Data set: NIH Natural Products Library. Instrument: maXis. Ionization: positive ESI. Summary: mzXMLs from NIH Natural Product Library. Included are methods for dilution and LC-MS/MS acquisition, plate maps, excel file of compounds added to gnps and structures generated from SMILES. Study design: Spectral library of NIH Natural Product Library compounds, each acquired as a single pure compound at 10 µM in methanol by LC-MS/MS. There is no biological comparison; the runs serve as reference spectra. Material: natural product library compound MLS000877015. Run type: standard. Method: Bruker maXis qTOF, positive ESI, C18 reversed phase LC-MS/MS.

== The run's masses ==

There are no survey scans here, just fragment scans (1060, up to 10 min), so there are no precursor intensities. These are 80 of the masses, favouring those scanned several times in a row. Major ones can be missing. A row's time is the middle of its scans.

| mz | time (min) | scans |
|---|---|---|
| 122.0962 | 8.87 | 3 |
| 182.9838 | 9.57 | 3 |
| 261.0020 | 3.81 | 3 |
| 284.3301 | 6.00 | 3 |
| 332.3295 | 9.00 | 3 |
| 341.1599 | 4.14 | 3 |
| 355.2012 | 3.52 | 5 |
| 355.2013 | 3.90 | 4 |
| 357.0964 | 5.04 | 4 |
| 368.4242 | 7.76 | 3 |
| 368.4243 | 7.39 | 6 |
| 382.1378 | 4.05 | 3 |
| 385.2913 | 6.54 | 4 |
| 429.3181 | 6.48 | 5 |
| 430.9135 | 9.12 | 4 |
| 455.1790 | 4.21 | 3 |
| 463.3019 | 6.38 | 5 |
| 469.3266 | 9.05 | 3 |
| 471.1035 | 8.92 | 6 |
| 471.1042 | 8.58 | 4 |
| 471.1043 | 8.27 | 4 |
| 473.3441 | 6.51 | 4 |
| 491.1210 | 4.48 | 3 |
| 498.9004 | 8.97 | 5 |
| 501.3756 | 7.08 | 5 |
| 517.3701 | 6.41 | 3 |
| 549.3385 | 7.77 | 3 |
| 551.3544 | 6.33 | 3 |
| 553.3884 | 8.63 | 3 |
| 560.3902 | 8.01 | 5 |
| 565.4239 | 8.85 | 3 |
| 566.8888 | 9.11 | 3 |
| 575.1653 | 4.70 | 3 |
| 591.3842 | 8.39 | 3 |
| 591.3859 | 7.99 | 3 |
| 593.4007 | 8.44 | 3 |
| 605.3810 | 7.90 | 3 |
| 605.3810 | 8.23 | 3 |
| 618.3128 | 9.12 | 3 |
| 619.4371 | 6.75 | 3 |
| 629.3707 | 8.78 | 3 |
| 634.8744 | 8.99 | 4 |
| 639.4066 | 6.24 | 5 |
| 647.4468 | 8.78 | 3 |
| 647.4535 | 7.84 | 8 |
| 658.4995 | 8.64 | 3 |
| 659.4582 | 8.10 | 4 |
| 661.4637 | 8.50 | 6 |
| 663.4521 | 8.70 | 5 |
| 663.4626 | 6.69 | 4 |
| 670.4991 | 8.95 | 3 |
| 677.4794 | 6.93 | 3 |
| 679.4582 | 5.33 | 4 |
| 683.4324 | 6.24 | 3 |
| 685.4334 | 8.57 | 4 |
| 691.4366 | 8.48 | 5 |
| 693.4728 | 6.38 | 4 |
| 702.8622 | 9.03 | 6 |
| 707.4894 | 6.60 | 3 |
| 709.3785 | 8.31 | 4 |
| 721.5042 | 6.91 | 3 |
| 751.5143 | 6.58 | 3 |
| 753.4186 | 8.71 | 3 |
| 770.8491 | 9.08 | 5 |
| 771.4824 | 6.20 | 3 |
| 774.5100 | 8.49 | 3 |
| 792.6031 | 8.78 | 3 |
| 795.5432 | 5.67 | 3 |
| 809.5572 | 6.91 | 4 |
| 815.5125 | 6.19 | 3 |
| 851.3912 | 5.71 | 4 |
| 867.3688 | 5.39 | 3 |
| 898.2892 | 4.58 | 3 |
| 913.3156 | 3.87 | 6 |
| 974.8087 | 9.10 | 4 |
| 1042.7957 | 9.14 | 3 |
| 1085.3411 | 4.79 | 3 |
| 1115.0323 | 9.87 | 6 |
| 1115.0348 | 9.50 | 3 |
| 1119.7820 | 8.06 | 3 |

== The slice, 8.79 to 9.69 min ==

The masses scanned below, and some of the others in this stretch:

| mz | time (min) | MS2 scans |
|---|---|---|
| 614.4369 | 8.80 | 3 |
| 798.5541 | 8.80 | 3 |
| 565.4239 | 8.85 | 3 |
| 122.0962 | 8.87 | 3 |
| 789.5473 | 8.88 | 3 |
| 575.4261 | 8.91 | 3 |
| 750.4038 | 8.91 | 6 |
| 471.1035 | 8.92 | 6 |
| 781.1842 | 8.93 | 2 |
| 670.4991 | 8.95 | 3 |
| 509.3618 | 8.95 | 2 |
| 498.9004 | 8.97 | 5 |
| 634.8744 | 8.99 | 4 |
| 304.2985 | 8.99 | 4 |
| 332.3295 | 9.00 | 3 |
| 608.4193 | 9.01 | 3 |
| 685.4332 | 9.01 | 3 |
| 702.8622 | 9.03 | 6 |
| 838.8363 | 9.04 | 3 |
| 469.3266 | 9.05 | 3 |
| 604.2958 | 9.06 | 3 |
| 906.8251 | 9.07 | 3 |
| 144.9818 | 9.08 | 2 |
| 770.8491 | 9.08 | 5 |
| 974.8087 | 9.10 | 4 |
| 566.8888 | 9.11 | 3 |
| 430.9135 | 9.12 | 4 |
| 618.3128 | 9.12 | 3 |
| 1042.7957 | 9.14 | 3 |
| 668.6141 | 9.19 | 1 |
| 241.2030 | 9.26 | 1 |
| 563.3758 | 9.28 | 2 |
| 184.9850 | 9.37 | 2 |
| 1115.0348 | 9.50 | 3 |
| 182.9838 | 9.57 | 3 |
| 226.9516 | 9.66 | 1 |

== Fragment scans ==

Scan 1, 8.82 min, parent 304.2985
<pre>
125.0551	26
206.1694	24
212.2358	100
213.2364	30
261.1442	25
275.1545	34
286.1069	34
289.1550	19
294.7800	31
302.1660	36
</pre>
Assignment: [M]+ of C21H38N; a weak lead is Benzododecinium, CCCCCCCCCCCC[N+](C)(C)Cc1ccccc1 or something close to it. Much of the strong signal is not assigned to this ion.

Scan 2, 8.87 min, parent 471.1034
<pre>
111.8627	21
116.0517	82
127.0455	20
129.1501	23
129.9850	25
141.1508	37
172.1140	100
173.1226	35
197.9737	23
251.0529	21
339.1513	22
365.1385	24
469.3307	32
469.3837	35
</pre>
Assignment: Ranked ion formulas (unconfirmed): C14H25N4O10P2+ 0.08.

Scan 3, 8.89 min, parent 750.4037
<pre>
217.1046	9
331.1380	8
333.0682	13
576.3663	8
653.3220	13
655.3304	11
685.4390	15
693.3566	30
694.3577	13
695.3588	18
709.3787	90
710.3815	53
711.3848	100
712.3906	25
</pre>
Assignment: Ranked ion formulas (unconfirmed): C39H60NO13+ 0.23.

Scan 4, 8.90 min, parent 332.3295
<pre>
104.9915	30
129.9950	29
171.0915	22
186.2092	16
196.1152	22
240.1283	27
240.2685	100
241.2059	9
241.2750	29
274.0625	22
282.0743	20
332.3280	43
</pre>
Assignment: [M]+ of C23H42N; a weak lead is Benzyl-dimethyl-tetradecylammonium, CCCCCCCCCCCCCC[N+](C)(C)Cc1ccccc1 or something close to it.

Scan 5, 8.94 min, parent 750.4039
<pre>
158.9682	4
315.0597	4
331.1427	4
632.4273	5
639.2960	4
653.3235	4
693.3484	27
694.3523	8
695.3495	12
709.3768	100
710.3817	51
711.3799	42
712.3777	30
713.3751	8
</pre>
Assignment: Ranked ion formulas (unconfirmed): C39H60NO13+ 0.12.

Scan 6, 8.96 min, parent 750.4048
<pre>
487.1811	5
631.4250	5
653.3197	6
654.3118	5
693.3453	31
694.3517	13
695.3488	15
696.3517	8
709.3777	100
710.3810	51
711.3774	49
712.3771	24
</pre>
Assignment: Neutral losses: C4H8 to 694.3517. Ranked ion formulas (unconfirmed): C39H60NO13+ 0.12.

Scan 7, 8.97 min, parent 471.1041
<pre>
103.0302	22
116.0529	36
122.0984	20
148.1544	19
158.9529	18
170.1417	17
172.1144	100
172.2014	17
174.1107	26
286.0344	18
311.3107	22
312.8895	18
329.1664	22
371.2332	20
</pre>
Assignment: Fragments with one fitting formula: 148.1544 C5H18N5+, 122.0984 C8H12N+.

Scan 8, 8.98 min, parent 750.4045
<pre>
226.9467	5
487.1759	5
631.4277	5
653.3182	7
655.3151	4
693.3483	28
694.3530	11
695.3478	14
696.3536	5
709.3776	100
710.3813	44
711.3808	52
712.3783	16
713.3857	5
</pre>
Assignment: Ranked ion formulas (unconfirmed): C39H60NO13+ 0.21.

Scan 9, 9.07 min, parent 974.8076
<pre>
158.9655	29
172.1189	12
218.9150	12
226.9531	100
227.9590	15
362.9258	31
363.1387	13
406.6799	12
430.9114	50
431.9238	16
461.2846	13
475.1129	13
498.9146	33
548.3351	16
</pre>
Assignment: Best ion formula, uncertain: C63H108NO6+. A better scan would help confirm this. Much of the strong signal is not assigned to this ion.

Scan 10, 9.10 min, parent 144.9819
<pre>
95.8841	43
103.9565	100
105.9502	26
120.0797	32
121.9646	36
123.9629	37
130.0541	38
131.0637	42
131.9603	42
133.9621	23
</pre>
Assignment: Best ion formula, uncertain: C5H2N2NaS+. A better scan would help confirm this. Much of the strong signal is not assigned to this ion.

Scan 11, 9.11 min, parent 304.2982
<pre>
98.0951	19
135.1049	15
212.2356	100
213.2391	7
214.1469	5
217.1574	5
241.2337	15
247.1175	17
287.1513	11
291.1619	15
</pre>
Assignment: Best ion formula, uncertain: C21H38N+.
Peak formulas, by exact mass:
  98.0951 C6H12N+
  212.2356 C14H30N+ loss of C7H8

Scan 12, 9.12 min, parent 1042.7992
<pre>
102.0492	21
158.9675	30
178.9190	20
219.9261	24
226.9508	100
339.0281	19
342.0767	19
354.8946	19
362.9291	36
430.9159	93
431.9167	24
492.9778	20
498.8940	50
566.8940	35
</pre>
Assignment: Best ion formula, uncertain: C64H109NNaO8+. Another ion of the same compound would help confirm this. Much of the strong signal is not assigned to this ion.

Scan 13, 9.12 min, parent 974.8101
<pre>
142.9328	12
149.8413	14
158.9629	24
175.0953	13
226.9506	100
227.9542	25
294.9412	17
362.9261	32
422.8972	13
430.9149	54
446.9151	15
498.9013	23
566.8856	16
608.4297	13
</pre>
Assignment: Best ion formula, uncertain: C63H108NO6+. A better scan would help confirm this. Much of the strong signal is not assigned to this ion.

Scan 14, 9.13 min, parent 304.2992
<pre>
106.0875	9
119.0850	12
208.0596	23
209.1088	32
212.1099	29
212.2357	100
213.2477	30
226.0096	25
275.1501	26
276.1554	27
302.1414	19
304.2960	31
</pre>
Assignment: Best ion formula, uncertain: C21H38N+.

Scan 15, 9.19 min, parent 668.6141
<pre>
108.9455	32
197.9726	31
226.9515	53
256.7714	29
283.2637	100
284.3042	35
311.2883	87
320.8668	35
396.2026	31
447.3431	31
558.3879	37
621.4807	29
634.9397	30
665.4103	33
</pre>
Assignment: Best ion formula, uncertain: C41H82NO5+. A better scan would help confirm this. Much of the strong signal is not assigned to this ion.

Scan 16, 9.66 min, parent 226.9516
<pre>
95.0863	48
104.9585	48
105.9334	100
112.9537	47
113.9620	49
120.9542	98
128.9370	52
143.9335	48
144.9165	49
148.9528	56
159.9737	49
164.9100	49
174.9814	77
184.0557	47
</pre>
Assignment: Unassigned.

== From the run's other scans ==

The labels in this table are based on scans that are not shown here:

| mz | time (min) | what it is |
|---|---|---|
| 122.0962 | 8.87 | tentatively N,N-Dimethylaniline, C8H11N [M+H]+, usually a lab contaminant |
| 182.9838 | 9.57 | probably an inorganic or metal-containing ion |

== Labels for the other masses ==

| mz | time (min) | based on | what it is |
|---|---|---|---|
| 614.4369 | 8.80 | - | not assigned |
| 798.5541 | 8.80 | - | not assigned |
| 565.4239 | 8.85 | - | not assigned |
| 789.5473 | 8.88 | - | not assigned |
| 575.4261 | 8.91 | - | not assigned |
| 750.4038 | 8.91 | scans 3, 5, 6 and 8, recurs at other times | not assigned (perhaps background, or a peak's tail) |
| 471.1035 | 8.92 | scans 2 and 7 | not assigned |
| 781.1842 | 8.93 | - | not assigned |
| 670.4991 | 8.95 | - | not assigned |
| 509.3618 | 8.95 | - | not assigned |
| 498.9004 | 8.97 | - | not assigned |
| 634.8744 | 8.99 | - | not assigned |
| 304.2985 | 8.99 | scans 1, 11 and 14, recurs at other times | tentatively Benzododecinium or an isomer, C21H38N [M]+ (the spectrum may be mixed), usually a lab contaminant (perhaps background, or a peak's tail) |
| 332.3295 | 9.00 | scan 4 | tentatively Benzyl-dimethyl-tetradecylammonium or an isomer, C23H42N [M]+, usually a lab contaminant |
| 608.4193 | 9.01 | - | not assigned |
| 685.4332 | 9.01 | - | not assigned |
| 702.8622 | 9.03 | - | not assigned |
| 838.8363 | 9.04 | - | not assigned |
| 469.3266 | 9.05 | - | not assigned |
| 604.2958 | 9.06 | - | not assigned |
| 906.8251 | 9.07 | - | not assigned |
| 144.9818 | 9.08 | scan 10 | tentatively C5H2N2NaS+ (the spectrum may be mixed) |
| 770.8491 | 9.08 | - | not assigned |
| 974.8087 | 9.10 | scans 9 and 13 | tentatively C63H108NO6+ (the spectrum may be mixed) |
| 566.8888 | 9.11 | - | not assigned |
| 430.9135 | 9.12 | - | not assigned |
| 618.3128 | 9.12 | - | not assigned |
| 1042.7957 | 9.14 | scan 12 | tentatively C64H109NNaO8+ (the spectrum may be mixed) |
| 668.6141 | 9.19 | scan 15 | tentatively C41H82NO5+ (the spectrum may be mixed) |
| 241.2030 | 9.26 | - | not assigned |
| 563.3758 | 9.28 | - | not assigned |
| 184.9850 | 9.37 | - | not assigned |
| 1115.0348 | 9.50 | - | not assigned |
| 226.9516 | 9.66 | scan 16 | not assigned |